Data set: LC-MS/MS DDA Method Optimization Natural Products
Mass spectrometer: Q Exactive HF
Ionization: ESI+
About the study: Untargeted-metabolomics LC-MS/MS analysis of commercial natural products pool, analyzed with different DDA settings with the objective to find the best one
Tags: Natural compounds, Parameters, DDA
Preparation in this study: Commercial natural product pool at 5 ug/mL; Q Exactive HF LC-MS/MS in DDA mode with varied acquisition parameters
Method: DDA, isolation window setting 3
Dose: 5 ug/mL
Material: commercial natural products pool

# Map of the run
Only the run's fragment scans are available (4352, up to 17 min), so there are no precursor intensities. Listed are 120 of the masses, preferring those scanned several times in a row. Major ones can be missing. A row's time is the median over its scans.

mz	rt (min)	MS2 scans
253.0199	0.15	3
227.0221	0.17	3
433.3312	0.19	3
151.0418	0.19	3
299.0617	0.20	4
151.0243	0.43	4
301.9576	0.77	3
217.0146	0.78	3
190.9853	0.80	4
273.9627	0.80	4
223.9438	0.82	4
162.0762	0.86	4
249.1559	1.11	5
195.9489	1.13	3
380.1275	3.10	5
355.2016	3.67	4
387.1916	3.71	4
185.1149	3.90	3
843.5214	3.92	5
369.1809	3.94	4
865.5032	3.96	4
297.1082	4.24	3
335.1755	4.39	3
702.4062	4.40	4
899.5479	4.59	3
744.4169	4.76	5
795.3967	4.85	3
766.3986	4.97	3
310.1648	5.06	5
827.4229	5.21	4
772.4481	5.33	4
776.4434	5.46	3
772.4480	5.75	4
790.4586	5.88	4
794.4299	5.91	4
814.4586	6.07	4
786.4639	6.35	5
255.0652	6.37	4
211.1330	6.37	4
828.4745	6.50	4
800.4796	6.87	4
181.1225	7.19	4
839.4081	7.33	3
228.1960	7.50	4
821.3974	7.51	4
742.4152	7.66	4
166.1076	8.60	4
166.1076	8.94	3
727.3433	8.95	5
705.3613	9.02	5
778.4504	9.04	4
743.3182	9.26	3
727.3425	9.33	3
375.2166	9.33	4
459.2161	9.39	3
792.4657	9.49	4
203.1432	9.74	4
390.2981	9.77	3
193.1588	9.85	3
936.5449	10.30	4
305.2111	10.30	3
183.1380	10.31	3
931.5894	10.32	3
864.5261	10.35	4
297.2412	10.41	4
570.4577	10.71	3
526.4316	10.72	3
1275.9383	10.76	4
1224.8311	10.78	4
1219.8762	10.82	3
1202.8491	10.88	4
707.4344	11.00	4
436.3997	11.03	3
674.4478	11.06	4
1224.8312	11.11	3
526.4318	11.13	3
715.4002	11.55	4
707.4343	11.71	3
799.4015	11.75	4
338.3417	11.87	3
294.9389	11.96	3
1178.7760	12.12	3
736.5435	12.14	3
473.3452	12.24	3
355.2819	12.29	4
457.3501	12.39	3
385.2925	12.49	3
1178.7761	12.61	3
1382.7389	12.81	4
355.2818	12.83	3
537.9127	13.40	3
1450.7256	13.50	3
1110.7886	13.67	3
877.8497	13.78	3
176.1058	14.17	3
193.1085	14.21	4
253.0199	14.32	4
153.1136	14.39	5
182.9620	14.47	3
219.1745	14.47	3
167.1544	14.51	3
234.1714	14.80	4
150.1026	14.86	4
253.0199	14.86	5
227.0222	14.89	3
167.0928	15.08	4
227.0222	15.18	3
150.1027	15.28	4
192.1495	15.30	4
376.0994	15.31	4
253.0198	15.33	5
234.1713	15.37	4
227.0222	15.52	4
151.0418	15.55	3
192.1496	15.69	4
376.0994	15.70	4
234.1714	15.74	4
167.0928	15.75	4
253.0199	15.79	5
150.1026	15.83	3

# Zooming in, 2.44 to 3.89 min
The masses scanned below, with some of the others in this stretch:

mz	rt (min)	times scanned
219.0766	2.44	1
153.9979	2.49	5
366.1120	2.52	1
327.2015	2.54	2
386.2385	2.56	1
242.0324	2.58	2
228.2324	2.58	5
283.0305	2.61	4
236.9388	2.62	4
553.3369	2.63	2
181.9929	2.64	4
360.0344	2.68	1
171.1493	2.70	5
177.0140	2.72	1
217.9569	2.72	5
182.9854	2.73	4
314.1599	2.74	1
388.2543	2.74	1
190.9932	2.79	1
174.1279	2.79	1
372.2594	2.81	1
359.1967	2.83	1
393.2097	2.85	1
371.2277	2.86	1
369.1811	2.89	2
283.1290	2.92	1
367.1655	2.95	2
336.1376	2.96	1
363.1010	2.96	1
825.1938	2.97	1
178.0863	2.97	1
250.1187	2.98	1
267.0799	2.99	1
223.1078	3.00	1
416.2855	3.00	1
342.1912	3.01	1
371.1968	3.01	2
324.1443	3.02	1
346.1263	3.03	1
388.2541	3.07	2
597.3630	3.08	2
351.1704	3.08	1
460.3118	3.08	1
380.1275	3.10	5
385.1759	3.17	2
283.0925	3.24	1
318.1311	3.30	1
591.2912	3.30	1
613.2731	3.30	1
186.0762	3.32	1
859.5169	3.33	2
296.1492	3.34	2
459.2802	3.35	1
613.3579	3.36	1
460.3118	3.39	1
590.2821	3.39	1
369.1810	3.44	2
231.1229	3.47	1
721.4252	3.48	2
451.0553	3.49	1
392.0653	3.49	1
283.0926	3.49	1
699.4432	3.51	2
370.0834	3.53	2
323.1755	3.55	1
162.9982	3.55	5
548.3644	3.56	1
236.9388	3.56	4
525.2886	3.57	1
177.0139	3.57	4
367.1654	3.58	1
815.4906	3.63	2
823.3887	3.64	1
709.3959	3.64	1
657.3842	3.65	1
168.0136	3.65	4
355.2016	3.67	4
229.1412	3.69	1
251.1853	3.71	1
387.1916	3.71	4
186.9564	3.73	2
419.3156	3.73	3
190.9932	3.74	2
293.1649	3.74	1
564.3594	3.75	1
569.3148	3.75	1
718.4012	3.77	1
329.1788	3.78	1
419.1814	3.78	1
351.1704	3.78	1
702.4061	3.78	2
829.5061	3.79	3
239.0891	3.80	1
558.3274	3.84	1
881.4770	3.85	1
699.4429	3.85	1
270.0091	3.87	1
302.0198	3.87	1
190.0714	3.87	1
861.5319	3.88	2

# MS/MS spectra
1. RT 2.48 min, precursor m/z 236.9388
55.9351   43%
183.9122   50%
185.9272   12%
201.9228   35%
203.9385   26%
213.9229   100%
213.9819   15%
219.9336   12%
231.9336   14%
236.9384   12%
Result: Reads as inorganic or metal-containing ion. (p = 0.80)

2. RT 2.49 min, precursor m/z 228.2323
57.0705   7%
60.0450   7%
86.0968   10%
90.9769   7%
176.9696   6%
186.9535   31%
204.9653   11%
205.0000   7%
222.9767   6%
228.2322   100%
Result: Tentative composition C14H30NO+. A better scan would help confirm this.

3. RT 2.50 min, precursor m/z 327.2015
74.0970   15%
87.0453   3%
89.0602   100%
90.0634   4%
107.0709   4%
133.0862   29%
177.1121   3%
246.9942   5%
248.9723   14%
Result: Best structure, with high confidence: heptaethylene glycol, OCCOCCOCCOCCOCCOCCOCCO (C14H30O8, [M+H]+). (p = 0.94).
Peaks: 89.0602: C4H9O2+; 133.0862: C6H13O3+
Ranked candidates for C14H30O8 [M+H]+: heptaethylene glycol, OCCOCCOCCOCCOCCOCCOCCO, p=0.94; none of these, p=0.06

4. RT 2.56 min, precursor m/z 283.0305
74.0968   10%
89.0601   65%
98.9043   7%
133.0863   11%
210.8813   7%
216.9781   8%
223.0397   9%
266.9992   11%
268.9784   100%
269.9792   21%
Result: Low-mass fragments fit 74.0968 C4H12N+.

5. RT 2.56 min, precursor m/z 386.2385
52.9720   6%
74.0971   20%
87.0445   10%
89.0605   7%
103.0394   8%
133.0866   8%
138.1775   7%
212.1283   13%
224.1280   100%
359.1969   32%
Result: Tentative composition C16H36NO9+. The call may need more than this one scan. Some main peaks are unassigned, so the spectrum may be mixed.

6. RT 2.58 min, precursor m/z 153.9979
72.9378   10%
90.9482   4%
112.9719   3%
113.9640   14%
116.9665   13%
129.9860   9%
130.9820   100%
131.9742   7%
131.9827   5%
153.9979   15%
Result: Reads as inorganic or metal-containing ion. (p = 0.80)

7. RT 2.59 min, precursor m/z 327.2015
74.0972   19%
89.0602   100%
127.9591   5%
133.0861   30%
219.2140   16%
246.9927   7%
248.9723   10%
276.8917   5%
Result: Tentatively heptaethylene glycol, OCCOCCOCCOCCOCCOCCOCCO (C14H30O8, [M+H]+). (p = 0.66).
Peaks: 89.0602: C4H9O2+; 133.0861: C6H13O3+
Ranked candidates for C14H30O8 [M+H]+: heptaethylene glycol, OCCOCCOCCOCCOCCOCCOCCO, p=0.66; none of these, p=0.34

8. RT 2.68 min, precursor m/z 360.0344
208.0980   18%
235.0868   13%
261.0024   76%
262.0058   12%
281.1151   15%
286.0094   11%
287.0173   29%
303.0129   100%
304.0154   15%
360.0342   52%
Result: C16H15BrN3O2+; most likely C16H14BrN3O2 as [M+H]+. No structure assigned. (p = 0.86).
Peaks: 235.0868: C15H11N2O+; 261.0024: C12H10BrN2+ (loss of C4H5NO2); 303.0129: C14H12BrN2O+ (loss of C2H3NO); 360.0342: precursor

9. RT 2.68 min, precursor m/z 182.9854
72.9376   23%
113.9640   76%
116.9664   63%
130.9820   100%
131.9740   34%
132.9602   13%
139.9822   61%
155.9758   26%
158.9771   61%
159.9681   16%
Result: Reads as inorganic or metal-containing ion. (p = 0.80)

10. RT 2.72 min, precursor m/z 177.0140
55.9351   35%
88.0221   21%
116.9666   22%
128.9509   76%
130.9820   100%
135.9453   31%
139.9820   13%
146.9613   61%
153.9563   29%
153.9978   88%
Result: Reads as inorganic or metal-containing ion. (p = 0.80)

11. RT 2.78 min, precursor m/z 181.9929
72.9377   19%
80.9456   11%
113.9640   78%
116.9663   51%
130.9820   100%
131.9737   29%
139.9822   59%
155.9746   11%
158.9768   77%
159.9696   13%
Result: Reads as inorganic or metal-containing ion. (p = 0.80)

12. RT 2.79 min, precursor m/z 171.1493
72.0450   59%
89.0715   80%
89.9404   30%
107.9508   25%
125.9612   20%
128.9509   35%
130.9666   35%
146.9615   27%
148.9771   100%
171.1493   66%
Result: Tentative composition C9H19N2O+.

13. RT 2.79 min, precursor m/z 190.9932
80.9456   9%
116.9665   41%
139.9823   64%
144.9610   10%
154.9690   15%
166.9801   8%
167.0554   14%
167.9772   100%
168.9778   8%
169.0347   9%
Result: Reads as inorganic or metal-containing ion. (p = 0.80)

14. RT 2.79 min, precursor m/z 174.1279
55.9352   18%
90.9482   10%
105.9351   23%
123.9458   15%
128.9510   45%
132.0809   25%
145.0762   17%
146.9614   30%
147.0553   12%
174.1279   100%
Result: Tentative composition C12H16N+.

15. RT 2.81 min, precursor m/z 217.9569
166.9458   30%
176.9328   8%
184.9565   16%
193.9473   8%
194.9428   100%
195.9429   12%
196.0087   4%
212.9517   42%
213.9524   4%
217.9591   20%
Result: Reads as inorganic or metal-containing ion. (p = 0.80)

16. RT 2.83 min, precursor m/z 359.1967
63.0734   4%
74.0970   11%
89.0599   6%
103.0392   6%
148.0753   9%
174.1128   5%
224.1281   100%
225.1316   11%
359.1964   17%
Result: Tentative composition C20H27N2O4+. (p = 0.51).
Peaks: 74.0970: C4H12N+; 103.0392: C4H7O3+; 148.0753: C9H10NO+; 174.1128: C8H16NO3+; 224.1281: C12H18NO3+; 359.1964: precursor

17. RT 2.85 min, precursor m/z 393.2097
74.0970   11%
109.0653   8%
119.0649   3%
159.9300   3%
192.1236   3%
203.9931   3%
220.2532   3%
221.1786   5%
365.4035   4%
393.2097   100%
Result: Ion formula C16H34NaO9+; adduct and structure open. This ion alone may not settle the call.

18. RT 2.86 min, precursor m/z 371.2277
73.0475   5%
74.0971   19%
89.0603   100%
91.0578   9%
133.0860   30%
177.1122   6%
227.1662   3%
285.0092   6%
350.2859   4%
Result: Likely Octaethylene glycol, OCCOCCOCCOCCOCCOCCOCCOCCO (C16H34O9, [M+H]+). (p = 0.76).
Peaks: 89.0603: C4H9O2+; 133.0860: C6H13O3+; 177.1122: C8H17O4+
Ranked candidates for C16H34O9 [M+H]+: Octaethylene glycol, OCCOCCOCCOCCOCCOCCOCCOCCO, p=0.76; none of these, p=0.24

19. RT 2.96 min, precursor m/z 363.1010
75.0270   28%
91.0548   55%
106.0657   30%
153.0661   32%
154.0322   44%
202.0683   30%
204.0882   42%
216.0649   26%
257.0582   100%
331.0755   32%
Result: C17H19N2O5S+; most likely C17H18N2O5S as [M+H]+. No structure assigned. (p = 0.95).
Peaks: 75.0270: C3H7S+; 91.0548: C7H7+; 106.0657: C7H8N+; 153.0661: C7H9N2O2+; 154.0322: C7H8NOS+; 202.0683: C12H12NS+; 216.0649: C12H10NO3+; 331.0755: C16H15N2O4S+ (loss of CH4O)

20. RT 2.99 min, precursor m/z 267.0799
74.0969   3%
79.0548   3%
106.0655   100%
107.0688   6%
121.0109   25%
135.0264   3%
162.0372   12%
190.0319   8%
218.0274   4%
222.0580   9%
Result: C12H15N2O3S+; most likely C12H14N2O3S as [M+H]+. No structure assigned. (p = 0.86). Likely class: Carboxylic acids and derivatives.
Peaks: 106.0655: C7H8N+; 121.0109: C7H5S+; 162.0372: C9H8NS+; 190.0319: C10H8NOS+ (loss of C2H7NO2); 218.0274: C11H8NO2S+; 222.0580: C11H12NO2S+ (loss of CH3NO)

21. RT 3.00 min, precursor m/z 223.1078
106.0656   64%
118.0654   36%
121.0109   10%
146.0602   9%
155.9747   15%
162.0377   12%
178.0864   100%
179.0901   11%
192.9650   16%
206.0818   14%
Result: C11H15N2O3+; most likely C11H14N2O3 as [M+H]+. No structure assigned. A better scan would help confirm this. (p = 0.83).
Peaks: 106.0656: C7H8N+; 118.0654: C8H8N+; 146.0602: C9H8NO+ (loss of C2H7NO2); 178.0864: C10H12NO2+ (loss of CH3NO); 206.0818: C11H12NO3+ (loss of NH3)

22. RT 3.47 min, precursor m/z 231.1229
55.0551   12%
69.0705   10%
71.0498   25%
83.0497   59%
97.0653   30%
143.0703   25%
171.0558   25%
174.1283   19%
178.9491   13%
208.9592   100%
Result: Ion formula C11H19O5+; adduct and structure open. A better scan would help confirm this. (p = 0.96).
Peaks: 55.0551: C4H7+; 69.0705: C5H9+; 71.0498: C4H7O+; 83.0497: C5H7O+; 97.0653: C6H9O+; 143.0703: C7H11O3+ (loss of C4H8O2)

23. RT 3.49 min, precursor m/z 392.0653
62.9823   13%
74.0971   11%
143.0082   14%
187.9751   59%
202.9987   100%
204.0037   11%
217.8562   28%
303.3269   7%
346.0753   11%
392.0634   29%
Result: Unknown.

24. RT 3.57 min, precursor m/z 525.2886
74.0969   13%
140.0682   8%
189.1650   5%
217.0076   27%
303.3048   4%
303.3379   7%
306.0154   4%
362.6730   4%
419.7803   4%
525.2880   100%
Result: Ion formula C22H46NaO12+; adduct and structure open. This ion alone may not settle the call.

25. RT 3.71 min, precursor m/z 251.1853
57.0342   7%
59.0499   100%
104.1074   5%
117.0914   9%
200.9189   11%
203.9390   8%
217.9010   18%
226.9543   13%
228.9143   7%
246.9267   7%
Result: Tentatively Tetrapropylene glycol, CC(O)COC(C)COC(C)COC(C)CO (C12H26O5, [M+H]+). (p = 0.66). Likely class: Organooxygen compounds.
Peaks: 57.0342: C3H5O+; 59.0499: C3H7O+; 117.0914: C6H13O2+
Ranked candidates for C12H26O5 [M+H]+: Tetrapropylene glycol, CC(O)COC(C)COC(C)COC(C)CO, p=0.66; CC(O)COC(C)COCC(C)OCC(C)O, p=0.04; none of these, p=0.30

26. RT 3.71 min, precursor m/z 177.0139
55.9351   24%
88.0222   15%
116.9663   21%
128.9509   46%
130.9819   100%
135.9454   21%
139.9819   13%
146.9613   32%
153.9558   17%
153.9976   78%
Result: Reads as inorganic or metal-containing ion. (p = 0.80)

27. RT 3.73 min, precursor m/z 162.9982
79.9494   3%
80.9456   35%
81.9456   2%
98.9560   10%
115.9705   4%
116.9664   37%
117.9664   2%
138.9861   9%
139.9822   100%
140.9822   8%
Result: Reads as inorganic or metal-containing ion. (p = 0.80)

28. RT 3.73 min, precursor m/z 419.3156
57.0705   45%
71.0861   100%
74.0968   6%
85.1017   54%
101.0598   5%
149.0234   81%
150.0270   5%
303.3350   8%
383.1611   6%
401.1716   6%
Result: C26H43O4+; most likely C26H42O4 as [M+H]+. No structure assigned. (p = 0.97). Likely class: Benzene and substituted derivatives.
Peaks: 57.0705: C4H9+; 71.0861: C5H11+; 85.1017: C6H13+; 101.0598: C5H9O2+; 149.0234: C8H5O3+

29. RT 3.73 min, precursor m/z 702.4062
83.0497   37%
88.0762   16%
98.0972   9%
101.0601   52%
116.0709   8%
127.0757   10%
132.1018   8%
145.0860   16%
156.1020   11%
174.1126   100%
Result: Likely Turimycin, COC1C(O)CC(=O)OC(C)CC=CC=CC(O)C(C)CC(CC=O)C1OC1OC(C)C(OC2CC(C)(O)C(O)C(C)O2)C(N(C)C)C1O (C35H59NO13, [M+H]+). (p = 0.78). Likely class: Organooxygen compounds.
Peaks: 83.0497: C5H7O+; 88.0762: C4H10NO+; 98.0972: C6H12N+; 101.0601: C5H9O2+; 116.0709: C5H10NO2+; 127.0757: C7H11O2+; 132.1018: C6H14NO2+; 145.0860: C7H13O3+; 156.1020: C8H14NO2+; 174.1126: C8H16NO3+
Ranked candidates for C35H59NO13 [M+H]+: Turimycin, COC1C(O)CC(=O)OC(C)CC=CC=CC(O)C(C)CC(CC=O)C1OC1OC(C)C(OC2CC(C)(O)C(O)C(C)O2)C(N(C)C)C1O, p=0.78; none of these, p=0.22

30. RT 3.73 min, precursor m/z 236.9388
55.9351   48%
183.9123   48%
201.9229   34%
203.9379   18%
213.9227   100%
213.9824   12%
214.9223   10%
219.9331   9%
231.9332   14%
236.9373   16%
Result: Reads as inorganic or metal-containing ion. (p = 0.80)

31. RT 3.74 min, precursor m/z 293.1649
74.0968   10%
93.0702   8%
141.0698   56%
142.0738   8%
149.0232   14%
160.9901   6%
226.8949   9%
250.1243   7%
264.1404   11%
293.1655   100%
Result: Tentative composition C19H21N2O+. (p = 0.71).
Peaks: 74.0968: C4H12N+; 93.0702: C7H9+; 141.0698: C11H9+; 293.1655: precursor

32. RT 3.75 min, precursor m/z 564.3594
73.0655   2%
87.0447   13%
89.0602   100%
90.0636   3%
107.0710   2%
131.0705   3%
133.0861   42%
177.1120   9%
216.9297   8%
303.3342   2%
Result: C24H50O13, [M+NH4]+: dodecaethylene glycol or an isomer (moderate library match). C(COCCOCCOCCOCCOCCOCCOCCOCCO)OCCOCCOCCO.
Peaks: 73.0655: C4H9O+; 87.0447: C4H7O2+; 89.0602: C4H9O2+; 131.0705: C6H11O3+; 133.0861: C6H13O3+; 177.1120: C8H17O4+

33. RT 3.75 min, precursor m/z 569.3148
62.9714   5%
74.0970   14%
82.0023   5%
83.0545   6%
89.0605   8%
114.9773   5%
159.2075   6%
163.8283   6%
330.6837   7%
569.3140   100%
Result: Elutes with scan 32, and together they fit one molecule, C24H50O13, as [M+NH4]+ there and [M+Na]+ here. The ion is then C24H50NaO13+.

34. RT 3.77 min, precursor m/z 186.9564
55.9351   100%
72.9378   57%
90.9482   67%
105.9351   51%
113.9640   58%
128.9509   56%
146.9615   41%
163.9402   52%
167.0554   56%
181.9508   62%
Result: Reads as inorganic or metal-containing ion. (p = 0.80)

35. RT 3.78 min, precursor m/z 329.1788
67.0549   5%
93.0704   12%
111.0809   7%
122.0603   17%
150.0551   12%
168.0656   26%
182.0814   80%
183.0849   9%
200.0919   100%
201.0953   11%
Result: Tentative composition C16H26NO6+. What was isolated is the M+1 isotope of that ion. (p = 0.71)

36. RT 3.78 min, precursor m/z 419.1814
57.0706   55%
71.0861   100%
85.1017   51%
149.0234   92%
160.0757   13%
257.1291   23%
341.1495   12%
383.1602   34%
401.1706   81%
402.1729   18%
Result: Ion formula C21H27N2O7+; adduct and structure open. A better scan would help confirm this. (p = 0.91).
Peaks: 57.0706: C4H9+; 71.0861: C5H11+; 85.1017: C6H13+; 149.0234: C8H5O3+; 160.0757: C10H10NO+; 257.1291: C15H17N2O2+; 341.1495: C19H21N2O4+ (loss of C2H6O3); 383.1602: C21H23N2O5+ (loss of 2 H2O); 401.1706: C21H25N2O6+ (loss of H2O)

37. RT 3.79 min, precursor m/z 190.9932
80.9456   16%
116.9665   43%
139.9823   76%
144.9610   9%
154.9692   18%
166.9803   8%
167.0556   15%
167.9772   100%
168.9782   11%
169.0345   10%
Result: Reads as inorganic or metal-containing ion. (p = 0.80)

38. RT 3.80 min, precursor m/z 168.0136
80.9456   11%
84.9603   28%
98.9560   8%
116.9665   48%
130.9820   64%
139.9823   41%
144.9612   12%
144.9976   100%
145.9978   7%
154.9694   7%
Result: Reads as inorganic or metal-containing ion. (p = 0.80)

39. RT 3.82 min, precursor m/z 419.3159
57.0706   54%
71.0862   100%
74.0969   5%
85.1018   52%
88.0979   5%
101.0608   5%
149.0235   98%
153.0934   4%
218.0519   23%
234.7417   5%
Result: C26H43O4+; most likely C26H42O4 as [M+H]+. No structure assigned. (p = 0.97).
Peaks: 57.0706: C4H9+; 71.0862: C5H11+; 85.1018: C6H13+; 101.0608: C5H9O2+; 149.0235: C8H5O3+

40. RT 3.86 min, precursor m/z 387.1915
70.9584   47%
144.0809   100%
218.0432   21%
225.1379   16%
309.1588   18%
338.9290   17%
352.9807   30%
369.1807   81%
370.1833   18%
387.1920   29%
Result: C21H27N2O5+; most likely C21H26N2O5 as [M+H]+. No structure assigned.

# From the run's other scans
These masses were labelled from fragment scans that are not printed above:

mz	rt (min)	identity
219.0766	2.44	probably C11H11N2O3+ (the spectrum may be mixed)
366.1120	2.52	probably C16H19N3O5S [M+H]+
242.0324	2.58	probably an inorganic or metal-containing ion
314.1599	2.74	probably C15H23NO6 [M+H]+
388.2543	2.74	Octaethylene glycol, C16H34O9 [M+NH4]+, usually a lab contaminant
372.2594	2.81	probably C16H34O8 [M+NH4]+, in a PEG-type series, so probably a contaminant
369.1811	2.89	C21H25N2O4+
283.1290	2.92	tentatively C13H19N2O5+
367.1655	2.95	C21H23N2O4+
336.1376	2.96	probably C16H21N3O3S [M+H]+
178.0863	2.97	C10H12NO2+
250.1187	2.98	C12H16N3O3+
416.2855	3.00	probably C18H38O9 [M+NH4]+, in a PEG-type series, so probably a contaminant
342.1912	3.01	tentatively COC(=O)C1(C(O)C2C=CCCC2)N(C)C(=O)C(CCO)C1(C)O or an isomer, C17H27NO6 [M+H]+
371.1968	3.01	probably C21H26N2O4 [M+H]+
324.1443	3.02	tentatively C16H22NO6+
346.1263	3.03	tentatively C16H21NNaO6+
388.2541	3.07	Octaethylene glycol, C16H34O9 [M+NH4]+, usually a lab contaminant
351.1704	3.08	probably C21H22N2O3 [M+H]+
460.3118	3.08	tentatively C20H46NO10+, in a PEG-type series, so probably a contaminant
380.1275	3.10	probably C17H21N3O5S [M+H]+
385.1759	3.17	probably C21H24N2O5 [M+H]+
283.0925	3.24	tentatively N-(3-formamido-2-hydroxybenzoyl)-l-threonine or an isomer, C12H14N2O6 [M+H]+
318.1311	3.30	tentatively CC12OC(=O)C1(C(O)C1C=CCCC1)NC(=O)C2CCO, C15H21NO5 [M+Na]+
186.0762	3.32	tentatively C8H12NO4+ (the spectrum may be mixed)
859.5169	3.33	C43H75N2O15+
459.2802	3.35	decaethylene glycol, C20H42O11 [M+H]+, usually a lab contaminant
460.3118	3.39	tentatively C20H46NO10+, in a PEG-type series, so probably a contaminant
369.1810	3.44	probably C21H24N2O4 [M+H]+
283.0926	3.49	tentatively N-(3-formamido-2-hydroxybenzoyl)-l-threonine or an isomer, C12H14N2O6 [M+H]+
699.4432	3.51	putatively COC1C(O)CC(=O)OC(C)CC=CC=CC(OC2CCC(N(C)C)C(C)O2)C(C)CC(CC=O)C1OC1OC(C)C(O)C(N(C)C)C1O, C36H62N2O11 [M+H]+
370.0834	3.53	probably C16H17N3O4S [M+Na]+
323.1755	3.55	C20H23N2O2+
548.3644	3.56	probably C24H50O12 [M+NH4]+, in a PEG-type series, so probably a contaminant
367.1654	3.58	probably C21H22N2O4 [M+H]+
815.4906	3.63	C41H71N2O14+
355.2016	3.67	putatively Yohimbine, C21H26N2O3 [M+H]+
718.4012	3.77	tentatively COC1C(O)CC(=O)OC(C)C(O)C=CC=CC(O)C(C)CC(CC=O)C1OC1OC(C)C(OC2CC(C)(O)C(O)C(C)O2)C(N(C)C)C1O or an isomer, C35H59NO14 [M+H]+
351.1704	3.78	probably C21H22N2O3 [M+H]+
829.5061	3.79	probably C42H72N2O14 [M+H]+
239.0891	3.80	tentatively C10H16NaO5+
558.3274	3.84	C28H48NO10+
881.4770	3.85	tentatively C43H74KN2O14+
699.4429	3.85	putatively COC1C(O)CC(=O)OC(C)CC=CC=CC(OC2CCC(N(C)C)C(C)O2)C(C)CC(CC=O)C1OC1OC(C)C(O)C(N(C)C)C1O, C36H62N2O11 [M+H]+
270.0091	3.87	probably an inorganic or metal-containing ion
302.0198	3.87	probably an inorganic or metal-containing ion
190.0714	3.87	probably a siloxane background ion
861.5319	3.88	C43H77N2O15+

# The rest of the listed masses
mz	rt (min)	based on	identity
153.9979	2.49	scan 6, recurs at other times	probably an inorganic or metal-containing ion (perhaps background, or a peak's tail)
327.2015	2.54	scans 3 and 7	heptaethylene glycol, C14H30O8 [M+H]+, usually a lab contaminant
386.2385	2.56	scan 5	tentatively C16H36NO9+ (the spectrum may be mixed)
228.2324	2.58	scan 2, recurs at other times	tentatively C14H30NO+ (perhaps background, or a peak's tail)
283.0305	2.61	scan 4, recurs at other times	unknown (perhaps background, or a peak's tail)
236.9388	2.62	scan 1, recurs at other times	probably an inorganic or metal-containing ion (perhaps background, or a peak's tail)
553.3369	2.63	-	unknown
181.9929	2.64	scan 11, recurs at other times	probably an inorganic or metal-containing ion (perhaps background, or a peak's tail)
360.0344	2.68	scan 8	probably C16H14BrN3O2 [M+H]+
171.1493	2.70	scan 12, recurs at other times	tentatively C9H19N2O+ (perhaps background, or a peak's tail)
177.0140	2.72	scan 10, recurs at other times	probably an inorganic or metal-containing ion (perhaps background, or a peak's tail)
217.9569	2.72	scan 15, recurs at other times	probably an inorganic or metal-containing ion (perhaps background, or a peak's tail)
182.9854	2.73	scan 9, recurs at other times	probably an inorganic or metal-containing ion (perhaps background, or a peak's tail)
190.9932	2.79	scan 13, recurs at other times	probably an inorganic or metal-containing ion (perhaps background, or a peak's tail)
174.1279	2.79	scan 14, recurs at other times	tentatively C12H16N+ (perhaps background, or a peak's tail)
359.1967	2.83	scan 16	tentatively C20H27N2O4+
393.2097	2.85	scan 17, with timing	probably [M+Na]+ of the molecule that gives 371.2277 (likely Octaethylene glycol), usually a lab contaminant
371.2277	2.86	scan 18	likely Octaethylene glycol, C16H34O9 [M+H]+, usually a lab contaminant
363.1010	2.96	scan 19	probably C17H18N2O5S [M+H]+
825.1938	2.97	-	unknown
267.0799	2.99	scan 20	probably C12H14N2O3S [M+H]+
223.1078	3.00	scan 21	probably C11H14N2O3 [M+H]+
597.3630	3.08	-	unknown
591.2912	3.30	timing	probably [2M+H]+ of the molecule that gives 318.1311 (tentatively CC12OC(=O)C1(C(O)C1C=CCCC1)NC(=O)C2CCO)
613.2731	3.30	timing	probably [2M+Na]+ of the molecule that gives 318.1311 (tentatively CC12OC(=O)C1(C(O)C1C=CCCC1)NC(=O)C2CCO)
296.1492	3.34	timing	probably [M+H]+ of the molecule that gives 318.1311 (tentatively CC12OC(=O)C1(C(O)C1C=CCCC1)NC(=O)C2CCO)
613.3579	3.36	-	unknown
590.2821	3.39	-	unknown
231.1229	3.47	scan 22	probably C11H19O5+
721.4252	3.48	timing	probably [M+Na]+ of the molecule that gives 699.4432 (C36H62N2O11)
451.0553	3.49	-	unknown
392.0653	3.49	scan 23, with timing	probably [M+2Na-H]+ of the molecule that gives 370.0834 (C16H17N3O4S)
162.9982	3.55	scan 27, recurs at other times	probably an inorganic or metal-containing ion (perhaps background, or a peak's tail)
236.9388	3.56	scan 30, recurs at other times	probably an inorganic or metal-containing ion (perhaps background, or a peak's tail)
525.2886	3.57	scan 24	probably C22H46NaO12+
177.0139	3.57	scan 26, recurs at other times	probably an inorganic or metal-containing ion (perhaps background, or a peak's tail)
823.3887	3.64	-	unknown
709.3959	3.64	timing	probably [2M+H]+ of the molecule that gives 355.2016 (putatively Yohimbine)
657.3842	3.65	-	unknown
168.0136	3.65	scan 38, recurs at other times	probably an inorganic or metal-containing ion (perhaps background, or a peak's tail)
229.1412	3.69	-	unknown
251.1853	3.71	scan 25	tentatively Tetrapropylene glycol, C12H26O5 [M+H]+, usually a lab contaminant
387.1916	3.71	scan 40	probably C21H26N2O5 [M+H]+
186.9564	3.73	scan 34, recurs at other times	probably an inorganic or metal-containing ion (perhaps background, or a peak's tail)
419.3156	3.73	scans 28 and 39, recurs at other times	probably C26H42O4 [M+H]+ (perhaps background, or a peak's tail)
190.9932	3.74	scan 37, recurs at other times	probably an inorganic or metal-containing ion (perhaps background, or a peak's tail)
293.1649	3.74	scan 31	tentatively C19H21N2O+
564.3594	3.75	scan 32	tentatively dodecaethylene glycol or an isomer, C24H50O13 [M+NH4]+, usually a lab contaminant
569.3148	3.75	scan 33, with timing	probably [M+Na]+ of the molecule that gives 564.3594 (tentatively dodecaethylene glycol or an isomer), usually a lab contaminant
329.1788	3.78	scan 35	perhaps an isotope peak of C16H26NO6+
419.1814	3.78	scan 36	probably C21H27N2O7+
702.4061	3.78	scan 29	likely Turimycin, C35H59NO13 [M+H]+

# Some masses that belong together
- At 2.86 min, 2 masses probably come from one molecule, likely Octaethylene glycol (C16H34O9), usually a lab contaminant: 371.2277 [M+H]+ and 393.2097 [M+Na]+.
- At 3.30 min, 4 masses probably come from one molecule, tentatively CC12OC(=O)C1(C(O)C1C=CCCC1)NC(=O)C2CCO (C15H21NO5): 318.1311 [M+Na]+, 296.1492 [M+H]+, 591.2912 [2M+H]+ and 613.2731 [2M+Na]+.
- At 3.51 min, 2 masses probably come from one molecule, putatively COC1C(O)CC(=O)OC(C)CC=CC=CC(OC2CCC(N(C)C)C(C)O2)C(C)CC(CC=O)C1OC1OC(C)C(O)C(N(C)C)C1O (C36H62N2O11): 699.4432 [M+H]+ and 721.4252 [M+Na]+.
- At 3.53 min, 2 masses probably come from one molecule, C16H17N3O4S: 370.0834 [M+Na]+ and 392.0653 [M+2Na-H]+.
- At 3.67 min, 2 masses probably come from one molecule, putatively Yohimbine (C21H26N2O3): 355.2016 [M+H]+ and 709.3959 [2M+H]+.
- At 3.75 min, 2 masses probably come from one molecule, tentatively dodecaethylene glycol or an isomer (C24H50O13), usually a lab contaminant: 564.3594 [M+NH4]+ and 569.3148 [M+Na]+.